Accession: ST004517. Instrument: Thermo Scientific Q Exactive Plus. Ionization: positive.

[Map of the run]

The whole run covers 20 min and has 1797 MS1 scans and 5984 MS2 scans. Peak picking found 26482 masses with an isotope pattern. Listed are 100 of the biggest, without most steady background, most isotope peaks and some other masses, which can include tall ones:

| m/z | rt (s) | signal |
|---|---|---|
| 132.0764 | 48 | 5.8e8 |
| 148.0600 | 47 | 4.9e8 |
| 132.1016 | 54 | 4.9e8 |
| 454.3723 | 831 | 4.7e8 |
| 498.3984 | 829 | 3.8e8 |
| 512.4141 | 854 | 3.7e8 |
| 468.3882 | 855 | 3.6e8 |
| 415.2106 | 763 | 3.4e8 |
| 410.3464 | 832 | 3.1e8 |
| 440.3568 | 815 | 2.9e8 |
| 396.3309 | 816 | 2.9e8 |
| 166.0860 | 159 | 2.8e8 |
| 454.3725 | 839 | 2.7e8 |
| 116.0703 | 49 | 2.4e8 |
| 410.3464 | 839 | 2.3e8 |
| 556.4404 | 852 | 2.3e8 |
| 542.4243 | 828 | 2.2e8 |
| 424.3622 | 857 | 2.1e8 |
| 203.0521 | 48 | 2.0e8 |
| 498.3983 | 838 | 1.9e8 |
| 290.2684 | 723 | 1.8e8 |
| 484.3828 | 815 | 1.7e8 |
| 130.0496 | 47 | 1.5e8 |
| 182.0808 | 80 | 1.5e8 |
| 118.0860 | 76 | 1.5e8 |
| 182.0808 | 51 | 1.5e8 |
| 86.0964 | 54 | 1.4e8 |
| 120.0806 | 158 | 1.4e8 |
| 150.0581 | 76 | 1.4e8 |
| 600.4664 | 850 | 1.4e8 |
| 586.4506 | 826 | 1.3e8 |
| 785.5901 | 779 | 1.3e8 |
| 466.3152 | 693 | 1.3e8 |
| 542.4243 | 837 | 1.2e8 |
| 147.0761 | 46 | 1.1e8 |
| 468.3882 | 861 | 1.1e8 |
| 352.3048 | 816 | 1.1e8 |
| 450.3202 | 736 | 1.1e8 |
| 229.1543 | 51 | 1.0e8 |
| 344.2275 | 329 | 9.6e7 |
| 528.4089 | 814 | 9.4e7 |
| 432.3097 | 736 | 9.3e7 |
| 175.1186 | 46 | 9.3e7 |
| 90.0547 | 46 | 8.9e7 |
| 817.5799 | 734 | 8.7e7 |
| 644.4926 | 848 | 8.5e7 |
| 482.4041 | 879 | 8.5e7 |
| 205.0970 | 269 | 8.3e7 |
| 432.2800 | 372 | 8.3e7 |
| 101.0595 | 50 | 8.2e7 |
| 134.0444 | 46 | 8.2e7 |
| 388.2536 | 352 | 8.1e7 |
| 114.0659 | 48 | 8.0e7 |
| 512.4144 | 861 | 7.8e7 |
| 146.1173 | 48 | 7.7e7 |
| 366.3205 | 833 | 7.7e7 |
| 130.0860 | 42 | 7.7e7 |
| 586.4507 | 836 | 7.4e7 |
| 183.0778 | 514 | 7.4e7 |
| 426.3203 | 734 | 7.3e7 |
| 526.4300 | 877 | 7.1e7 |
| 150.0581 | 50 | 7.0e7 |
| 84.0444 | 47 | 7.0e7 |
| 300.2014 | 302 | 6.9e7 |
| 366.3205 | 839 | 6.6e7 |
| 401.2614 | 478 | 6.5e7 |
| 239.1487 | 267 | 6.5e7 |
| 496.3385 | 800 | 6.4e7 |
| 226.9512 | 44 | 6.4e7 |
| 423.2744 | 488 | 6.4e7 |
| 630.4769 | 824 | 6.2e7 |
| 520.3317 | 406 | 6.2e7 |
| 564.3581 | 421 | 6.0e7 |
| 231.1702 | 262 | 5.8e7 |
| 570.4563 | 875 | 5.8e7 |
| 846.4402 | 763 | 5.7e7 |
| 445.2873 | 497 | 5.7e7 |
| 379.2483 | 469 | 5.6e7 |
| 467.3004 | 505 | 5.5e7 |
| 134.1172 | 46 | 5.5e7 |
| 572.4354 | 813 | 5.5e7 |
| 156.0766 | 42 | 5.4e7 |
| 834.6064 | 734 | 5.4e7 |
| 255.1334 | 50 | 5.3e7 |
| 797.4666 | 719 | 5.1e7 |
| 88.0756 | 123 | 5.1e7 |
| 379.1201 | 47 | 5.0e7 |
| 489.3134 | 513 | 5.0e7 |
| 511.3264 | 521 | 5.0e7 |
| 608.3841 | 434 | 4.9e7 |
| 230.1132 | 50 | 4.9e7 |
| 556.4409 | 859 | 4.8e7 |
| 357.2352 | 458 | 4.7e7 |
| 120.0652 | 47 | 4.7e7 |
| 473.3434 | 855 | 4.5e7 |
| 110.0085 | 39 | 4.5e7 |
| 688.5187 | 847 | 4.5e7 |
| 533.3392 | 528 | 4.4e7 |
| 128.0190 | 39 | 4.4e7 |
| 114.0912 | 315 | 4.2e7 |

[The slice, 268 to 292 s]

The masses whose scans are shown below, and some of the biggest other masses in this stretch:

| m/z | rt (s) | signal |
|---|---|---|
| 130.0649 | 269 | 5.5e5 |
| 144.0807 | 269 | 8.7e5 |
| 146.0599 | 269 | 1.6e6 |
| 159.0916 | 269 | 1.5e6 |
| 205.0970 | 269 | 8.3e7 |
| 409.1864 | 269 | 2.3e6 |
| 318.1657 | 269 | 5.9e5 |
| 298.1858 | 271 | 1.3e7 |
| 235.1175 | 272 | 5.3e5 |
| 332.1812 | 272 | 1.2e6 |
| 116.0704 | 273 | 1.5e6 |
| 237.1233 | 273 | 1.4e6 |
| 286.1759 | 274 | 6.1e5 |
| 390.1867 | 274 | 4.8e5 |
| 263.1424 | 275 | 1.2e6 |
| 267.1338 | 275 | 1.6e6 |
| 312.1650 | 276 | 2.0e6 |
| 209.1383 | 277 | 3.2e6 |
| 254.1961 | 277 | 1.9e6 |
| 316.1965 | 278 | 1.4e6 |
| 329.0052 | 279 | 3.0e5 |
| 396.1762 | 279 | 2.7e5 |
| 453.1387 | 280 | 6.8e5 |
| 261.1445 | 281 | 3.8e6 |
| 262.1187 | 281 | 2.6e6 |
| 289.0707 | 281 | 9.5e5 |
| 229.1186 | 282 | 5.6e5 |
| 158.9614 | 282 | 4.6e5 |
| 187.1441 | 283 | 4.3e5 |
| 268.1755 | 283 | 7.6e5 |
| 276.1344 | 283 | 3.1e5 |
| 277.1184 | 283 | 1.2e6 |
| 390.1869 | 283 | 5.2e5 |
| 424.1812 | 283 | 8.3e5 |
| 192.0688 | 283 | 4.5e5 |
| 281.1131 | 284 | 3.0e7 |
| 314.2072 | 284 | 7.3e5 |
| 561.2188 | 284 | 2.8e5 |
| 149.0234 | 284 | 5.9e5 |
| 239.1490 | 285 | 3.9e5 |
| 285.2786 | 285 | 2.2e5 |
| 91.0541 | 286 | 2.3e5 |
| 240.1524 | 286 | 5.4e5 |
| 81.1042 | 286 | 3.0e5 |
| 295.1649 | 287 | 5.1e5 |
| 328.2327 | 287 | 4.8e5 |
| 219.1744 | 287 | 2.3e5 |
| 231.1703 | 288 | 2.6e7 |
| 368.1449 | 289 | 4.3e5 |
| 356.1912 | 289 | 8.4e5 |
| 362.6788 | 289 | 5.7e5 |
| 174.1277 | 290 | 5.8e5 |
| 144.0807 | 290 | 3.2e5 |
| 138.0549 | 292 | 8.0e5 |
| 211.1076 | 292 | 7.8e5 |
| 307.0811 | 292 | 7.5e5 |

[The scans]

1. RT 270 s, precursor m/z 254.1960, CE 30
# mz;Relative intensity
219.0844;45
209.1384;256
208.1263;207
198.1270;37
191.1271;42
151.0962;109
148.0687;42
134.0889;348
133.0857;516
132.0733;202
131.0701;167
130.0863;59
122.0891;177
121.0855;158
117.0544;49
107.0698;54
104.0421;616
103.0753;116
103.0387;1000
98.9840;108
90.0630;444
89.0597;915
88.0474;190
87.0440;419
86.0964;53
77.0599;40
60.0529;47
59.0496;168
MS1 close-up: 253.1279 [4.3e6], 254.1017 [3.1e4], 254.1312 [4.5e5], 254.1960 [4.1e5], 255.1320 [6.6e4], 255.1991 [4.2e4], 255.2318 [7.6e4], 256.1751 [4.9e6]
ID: Likely formula C11H24O5 ([M+NH4]+, ion C11H28NO5+). Class: Organooxygen compounds. The spectrum may be mixed.

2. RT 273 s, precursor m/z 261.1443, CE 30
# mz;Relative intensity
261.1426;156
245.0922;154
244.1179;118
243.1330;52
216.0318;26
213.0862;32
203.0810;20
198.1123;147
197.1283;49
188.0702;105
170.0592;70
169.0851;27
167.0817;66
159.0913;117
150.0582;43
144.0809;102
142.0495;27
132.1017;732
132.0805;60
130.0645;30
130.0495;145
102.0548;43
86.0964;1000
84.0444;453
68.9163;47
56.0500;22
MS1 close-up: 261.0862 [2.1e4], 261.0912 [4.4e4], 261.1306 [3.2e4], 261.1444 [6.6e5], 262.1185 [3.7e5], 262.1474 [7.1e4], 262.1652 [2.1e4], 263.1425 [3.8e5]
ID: C11H20N2O5, [M+H]+: gamma-Glutamylleucine or an isomer (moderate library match). CC(C)CC(NC(=O)CCC(N)C(=O)O)C(=O)O

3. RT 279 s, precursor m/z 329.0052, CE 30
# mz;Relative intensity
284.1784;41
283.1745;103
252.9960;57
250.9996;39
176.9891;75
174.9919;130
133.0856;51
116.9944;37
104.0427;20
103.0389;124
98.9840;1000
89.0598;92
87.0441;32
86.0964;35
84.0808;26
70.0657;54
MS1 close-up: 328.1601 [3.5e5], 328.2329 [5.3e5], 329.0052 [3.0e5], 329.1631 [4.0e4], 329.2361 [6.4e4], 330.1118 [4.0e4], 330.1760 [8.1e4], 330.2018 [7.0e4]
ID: Best ion formula, uncertain: C9H19Cl3O4P+. The selected precursor is its M+2 isotope peak.

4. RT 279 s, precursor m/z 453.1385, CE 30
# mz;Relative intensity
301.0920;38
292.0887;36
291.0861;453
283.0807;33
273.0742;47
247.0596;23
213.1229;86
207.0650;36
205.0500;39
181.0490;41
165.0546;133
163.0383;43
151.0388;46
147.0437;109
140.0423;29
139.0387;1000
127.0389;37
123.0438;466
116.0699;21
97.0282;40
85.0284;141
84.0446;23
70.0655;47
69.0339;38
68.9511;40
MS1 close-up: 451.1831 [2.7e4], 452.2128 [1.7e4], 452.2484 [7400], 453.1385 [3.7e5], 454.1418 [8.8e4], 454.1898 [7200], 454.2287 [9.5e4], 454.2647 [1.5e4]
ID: Tentatively Catechin 7-O-glucopyranoside, OCC1OC(Oc2cc(O)c3c(c2)OC(c2ccc(O)c(O)c2)C(O)C3)C(O)C(O)C1O or a related isomer (C21H24O11, [M+H]+). Class: Flavonoids.
Structure candidates for C21H24O11 [M+H]+, most likely first:
- Catechin 7-O-glucopyranoside, OCC1OC(Oc2cc(O)c3c(c2)OC(c2ccc(O)c(O)c2)C(O)C3)C(O)C(O)C1O, p=31%
- Catechin-5-O-glucoside, OCC1OC(Oc2cc(O)cc3c2CC(O)C(c2ccc(O)c(O)c2)O3)C(O)C(O)C1O, p=17%
- Catechin 4'-O-glucopyranoside, OCC1OC(Oc2ccc(C3Oc4cc(O)cc(O)c4CC3O)cc2O)C(O)C(O)C1O, p=7%
- Catechin 3'-glucoside, OCC1OC(Oc2cc(C3Oc4cc(O)cc(O)c4CC3O)ccc2O)C(O)C(O)C1O, p=5%
- something else, p=40%

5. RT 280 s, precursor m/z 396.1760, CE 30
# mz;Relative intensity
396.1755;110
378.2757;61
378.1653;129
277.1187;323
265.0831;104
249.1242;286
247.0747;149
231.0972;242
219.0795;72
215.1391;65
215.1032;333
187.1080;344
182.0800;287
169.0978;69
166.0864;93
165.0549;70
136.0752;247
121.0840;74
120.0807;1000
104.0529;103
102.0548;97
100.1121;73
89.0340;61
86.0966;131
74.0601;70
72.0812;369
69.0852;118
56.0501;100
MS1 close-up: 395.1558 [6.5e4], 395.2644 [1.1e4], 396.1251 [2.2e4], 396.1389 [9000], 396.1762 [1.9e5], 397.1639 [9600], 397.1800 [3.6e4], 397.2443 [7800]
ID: Tentatively Asp-Val-Tyr, CC(C)C(NC(=O)C(N)CC(=O)O)C(=O)NC(Cc1ccc(O)cc1)C(=O)O or a related isomer (C18H25N3O7, [M+H]+). A better scan would help confirm this.

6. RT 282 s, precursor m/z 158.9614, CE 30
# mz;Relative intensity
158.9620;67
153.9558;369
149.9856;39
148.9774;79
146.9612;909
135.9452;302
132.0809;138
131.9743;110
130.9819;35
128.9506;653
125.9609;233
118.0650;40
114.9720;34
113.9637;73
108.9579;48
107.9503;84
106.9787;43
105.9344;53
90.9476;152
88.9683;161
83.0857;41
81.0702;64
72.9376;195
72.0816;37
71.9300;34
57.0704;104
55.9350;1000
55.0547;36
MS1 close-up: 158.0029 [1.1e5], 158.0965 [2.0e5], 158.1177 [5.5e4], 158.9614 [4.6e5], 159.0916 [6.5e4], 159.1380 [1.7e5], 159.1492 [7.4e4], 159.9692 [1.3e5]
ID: Likely salt cluster ion.

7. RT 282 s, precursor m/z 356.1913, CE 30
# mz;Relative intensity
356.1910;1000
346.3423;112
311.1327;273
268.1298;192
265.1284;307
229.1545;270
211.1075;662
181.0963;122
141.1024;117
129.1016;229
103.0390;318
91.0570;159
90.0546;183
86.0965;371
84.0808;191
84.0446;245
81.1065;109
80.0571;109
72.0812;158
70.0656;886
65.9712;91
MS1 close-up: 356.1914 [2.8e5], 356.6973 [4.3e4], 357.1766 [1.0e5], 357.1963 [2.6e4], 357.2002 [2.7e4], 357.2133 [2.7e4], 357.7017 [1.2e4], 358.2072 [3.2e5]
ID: Best ion formula, uncertain: C14H30NO9+. This spectrum alone may not be enough to confirm it.

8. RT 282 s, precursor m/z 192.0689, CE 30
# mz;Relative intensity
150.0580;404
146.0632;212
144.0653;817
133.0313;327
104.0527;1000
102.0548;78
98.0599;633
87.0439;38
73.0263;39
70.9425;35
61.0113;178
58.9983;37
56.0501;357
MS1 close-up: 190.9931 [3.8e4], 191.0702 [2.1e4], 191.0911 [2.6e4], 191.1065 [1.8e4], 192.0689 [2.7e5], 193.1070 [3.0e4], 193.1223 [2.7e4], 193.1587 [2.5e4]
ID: [M+H]+, C7H13NO3S, C(=O)(O)C(CCSC)NC(C)=O, N-acetyl-dl-methionine [level 2] Ambiguous: CCCC(=O)NC(CS)C(=O)O fits too. Compound class: Organic acids and derivatives / Carboxylic acids and derivatives.

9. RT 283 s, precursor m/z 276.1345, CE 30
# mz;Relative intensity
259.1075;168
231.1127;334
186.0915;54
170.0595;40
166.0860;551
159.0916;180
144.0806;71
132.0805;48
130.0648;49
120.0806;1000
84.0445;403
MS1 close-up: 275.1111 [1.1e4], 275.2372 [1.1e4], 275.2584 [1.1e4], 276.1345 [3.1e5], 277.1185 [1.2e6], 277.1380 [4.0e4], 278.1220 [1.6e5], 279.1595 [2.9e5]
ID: Best ion formula, uncertain: C14H18N3O3+. Class: Carboxylic acids and derivatives. A better scan would help confirm this.
Structure candidates, most likely first:
- tryptophylalanine, CC(NC(=O)C(N)Cc1c[nH]c2ccccc12)C(=O)O as [M+H]+, p=38%
- Gln-Phe, NC(=O)CCC(N)C(=O)NC(Cc1ccccc1)C(=O)O as [M+H-H2O]+, p=4%
- Alanyl-tryptophan, CC(N)C(=O)NC(Cc1c[nH]c2ccccc12)C(=O)O as [M+H]+, p=3%
- something else, p=55%

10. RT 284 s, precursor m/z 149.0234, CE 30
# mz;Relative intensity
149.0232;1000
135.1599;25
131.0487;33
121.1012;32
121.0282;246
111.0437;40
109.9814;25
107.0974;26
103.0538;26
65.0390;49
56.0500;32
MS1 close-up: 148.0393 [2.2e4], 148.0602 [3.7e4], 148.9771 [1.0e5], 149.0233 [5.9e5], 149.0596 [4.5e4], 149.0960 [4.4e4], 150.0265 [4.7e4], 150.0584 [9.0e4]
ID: The ion is C8H5O3+.

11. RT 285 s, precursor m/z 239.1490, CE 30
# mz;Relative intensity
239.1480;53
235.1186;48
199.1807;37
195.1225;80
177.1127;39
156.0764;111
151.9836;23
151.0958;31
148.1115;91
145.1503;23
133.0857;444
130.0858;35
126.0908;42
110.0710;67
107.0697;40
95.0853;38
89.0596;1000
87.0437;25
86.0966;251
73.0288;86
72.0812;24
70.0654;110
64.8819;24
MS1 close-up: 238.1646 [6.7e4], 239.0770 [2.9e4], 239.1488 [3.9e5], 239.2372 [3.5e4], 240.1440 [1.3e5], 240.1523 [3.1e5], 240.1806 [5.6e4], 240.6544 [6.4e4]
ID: Small ions: 156.0764 C6H10N3O2+, 110.0710 C5H8N3+, 89.0596 C4H9O2+, 86.0966 C5H12N+, 70.0654 C4H8N+.

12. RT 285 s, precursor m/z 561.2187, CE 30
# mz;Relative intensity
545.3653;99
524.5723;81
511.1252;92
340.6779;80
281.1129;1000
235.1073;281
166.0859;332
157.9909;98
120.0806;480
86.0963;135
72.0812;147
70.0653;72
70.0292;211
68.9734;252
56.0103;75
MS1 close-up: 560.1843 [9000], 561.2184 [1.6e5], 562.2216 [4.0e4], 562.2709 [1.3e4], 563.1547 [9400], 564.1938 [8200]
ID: [2M+H]+ of C13H16N2O5; best candidate, uncertain: beta-aspartyl-phenylalanine, NC(CC(=O)NC(Cc1ccccc1)C(=O)O)C(=O)O. Another ion of the same compound would help confirm this.

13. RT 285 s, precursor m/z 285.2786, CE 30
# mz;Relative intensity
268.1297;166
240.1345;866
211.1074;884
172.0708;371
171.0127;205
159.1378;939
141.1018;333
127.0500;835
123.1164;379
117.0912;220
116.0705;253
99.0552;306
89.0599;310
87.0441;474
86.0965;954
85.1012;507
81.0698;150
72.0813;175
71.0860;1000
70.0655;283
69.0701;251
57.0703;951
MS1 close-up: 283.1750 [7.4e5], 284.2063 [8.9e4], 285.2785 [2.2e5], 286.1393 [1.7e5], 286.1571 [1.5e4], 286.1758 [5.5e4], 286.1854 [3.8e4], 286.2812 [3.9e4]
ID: Small ions: 159.1378 C9H19O2+, 87.0441 C4H7O2+, 85.1012 C6H13+, 71.0860 C5H11+, 57.0703 C4H9+.

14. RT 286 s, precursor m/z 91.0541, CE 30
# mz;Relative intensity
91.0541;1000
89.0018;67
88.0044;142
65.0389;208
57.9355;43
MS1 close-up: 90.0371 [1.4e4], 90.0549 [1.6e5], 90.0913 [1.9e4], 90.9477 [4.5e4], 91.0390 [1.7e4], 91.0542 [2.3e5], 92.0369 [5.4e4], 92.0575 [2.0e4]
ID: Best ion formula, uncertain: C7H7+. A better scan would help confirm this.

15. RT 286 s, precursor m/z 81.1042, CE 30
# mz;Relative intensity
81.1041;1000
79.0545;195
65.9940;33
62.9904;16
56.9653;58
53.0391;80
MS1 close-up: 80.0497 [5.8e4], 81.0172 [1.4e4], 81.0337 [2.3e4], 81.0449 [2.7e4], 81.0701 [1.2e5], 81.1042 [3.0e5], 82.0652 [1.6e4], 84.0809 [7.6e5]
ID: Unassigned.

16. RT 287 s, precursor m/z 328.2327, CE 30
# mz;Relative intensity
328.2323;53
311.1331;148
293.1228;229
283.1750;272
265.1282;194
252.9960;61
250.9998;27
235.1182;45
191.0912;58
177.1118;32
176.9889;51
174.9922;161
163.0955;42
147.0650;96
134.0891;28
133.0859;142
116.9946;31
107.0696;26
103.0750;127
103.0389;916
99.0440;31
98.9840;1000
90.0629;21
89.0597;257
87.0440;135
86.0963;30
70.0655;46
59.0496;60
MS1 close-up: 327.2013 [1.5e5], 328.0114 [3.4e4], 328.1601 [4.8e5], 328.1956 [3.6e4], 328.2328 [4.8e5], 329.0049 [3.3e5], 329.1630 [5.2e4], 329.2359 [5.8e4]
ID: Best ion formula, uncertain: C14H34NO7+. This spectrum alone may not be enough to confirm it. The spectrum may be mixed.
Structure candidates for C14H30O7 [M+NH4]+, most likely first:
- CCC(CO)(CO)COCCOCCOCCOCCO, p=26%
- something else, p=74%

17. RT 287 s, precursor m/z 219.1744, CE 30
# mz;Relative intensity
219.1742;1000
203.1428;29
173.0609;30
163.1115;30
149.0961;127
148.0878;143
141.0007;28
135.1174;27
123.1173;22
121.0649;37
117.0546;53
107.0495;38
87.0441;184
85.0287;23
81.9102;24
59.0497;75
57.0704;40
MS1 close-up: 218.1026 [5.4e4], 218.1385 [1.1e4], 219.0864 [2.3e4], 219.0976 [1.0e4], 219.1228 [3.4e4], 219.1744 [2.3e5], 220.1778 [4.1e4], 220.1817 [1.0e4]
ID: The ion is C15H23O+.

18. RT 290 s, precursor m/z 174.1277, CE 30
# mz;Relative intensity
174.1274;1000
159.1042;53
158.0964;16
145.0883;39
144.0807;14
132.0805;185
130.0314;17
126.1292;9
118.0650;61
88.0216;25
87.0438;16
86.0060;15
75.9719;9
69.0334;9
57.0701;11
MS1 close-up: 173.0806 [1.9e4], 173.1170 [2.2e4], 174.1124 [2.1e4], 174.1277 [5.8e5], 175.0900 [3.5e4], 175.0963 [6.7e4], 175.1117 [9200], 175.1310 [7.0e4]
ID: [M+H]+ of C12H15N; best candidate, uncertain: 2,2,4-Trimethyl-1,2-dihydroquinoline, CC1=CC(C)(C)Nc2ccccc21. Class: Quinolines and derivatives.
Structure candidates for C12H15N [M+H]+, most likely first:
- 2,2,4-Trimethyl-1,2-dihydroquinoline, CC1=CC(C)(C)Nc2ccccc21, p=65%
- something else, p=35%

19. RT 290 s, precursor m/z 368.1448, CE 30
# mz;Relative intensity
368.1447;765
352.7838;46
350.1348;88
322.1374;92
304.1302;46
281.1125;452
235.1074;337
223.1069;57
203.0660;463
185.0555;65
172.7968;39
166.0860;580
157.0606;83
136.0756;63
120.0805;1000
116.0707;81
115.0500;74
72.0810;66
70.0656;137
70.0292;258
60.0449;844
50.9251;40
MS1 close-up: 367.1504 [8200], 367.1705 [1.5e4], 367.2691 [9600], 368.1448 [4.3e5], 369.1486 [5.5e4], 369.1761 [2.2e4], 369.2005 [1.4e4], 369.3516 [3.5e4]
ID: Tentatively Ser-Asp-Phe, NC(CO)C(=O)NC(CC(=O)O)C(=O)NC(Cc1ccccc1)C(=O)O or a related isomer (C16H21N3O7, [M+H]+).

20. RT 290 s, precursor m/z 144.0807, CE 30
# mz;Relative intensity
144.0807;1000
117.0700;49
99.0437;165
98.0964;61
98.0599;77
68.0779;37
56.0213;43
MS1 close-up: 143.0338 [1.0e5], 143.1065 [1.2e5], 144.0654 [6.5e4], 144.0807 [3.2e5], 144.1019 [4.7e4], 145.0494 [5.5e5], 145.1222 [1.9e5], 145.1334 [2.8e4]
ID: Best ion formula, uncertain: C10H10N+. A better scan would help confirm this.

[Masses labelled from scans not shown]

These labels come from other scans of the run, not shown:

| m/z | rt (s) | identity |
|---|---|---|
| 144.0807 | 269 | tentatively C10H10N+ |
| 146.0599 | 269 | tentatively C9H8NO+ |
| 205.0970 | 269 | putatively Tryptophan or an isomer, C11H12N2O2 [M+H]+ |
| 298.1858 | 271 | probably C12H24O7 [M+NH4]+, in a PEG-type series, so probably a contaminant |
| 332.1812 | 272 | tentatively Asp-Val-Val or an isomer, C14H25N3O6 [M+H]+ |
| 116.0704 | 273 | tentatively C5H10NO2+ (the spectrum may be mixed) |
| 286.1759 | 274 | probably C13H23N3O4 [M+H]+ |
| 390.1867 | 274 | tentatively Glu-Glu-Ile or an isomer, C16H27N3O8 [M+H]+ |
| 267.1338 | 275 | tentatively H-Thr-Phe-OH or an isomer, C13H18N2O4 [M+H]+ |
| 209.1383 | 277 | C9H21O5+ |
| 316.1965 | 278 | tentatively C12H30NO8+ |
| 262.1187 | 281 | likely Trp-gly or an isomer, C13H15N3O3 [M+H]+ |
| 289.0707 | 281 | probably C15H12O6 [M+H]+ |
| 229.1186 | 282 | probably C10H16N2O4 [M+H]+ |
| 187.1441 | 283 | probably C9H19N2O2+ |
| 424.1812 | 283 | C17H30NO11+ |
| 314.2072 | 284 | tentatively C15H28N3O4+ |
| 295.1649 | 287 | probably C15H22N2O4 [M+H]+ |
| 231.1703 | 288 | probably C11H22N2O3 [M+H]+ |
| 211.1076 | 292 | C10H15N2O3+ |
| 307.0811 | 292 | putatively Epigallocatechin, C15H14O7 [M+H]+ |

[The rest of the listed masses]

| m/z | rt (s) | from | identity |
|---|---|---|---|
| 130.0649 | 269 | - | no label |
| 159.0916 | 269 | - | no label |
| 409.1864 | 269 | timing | probably [2M+H]+ of the molecule that gives 205.0970 (putatively Tryptophan or an isomer) |
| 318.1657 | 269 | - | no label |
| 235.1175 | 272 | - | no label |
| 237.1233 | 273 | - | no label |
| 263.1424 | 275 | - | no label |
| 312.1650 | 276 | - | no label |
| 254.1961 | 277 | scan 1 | probably C11H24O5 [M+NH4]+ (the spectrum may be mixed) |
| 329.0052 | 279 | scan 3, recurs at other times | perhaps an isotope peak of C9H19Cl3O4P+ (perhaps background, or a peak's tail) |
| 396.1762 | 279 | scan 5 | tentatively Asp-Val-Tyr or an isomer, C18H25N3O7 [M+H]+ |
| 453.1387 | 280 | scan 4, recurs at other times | tentatively Catechin 7-O-glucopyranoside or an isomer, C21H24O11 [M+H]+ (perhaps background, or a peak's tail) |
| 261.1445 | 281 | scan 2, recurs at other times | tentatively gamma-Glutamylleucine or an isomer, C11H20N2O5 [M+H]+ (perhaps background, or a peak's tail) |
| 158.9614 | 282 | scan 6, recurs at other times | probably a salt cluster ion (perhaps background, or a peak's tail) |
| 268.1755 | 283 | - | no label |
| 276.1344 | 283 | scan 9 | tentatively C14H18N3O3+ |
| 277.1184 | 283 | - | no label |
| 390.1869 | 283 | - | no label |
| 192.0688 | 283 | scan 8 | putatively N-acetyl-dl-methionine or an isomer, C7H13NO3S [M+H]+ |
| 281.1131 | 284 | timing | probably [M+H]+ of the molecule that gives 561.2188 (tentatively beta-aspartyl-phenylalanine) |
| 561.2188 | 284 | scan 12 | tentatively beta-aspartyl-phenylalanine, C13H16N2O5 [2M+H]+ |
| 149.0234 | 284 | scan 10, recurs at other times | C8H5O3+ (perhaps background, or a peak's tail) |
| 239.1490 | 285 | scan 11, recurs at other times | no label (perhaps background, or a peak's tail) |
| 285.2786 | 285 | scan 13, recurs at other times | no label (perhaps background, or a peak's tail) |
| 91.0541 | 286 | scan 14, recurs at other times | tentatively C7H7+ (perhaps background, or a peak's tail) |
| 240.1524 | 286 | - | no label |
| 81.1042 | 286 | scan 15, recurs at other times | no label (perhaps background, or a peak's tail) |
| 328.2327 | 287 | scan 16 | tentatively C14H34NO7+ (the spectrum may be mixed) |
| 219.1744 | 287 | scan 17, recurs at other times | C15H23O+ (perhaps background, or a peak's tail) |
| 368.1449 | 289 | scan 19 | tentatively Ser-Asp-Phe or an isomer, C16H21N3O7 [M+H]+ |
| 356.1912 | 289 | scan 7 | tentatively C14H30NO9+ |
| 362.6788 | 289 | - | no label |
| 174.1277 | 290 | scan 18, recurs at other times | tentatively 2,2,4-Trimethyl-1,2-dihydroquinoline, C12H15N [M+H]+, usually a lab contaminant (perhaps background, or a peak's tail) |
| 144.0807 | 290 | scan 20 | tentatively C10H10N+ |
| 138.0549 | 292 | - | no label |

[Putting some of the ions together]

- At 269 s, 2 masses probably come from one molecule, putatively Tryptophan or an isomer (C11H12N2O2): 205.0970 [M+H]+ and 409.1864 [2M+H]+.
- At 284 s, 2 masses probably come from one molecule, tentatively beta-aspartyl-phenylalanine (C13H16N2O5): 561.2188 [2M+H]+ and 281.1131 [M+H]+.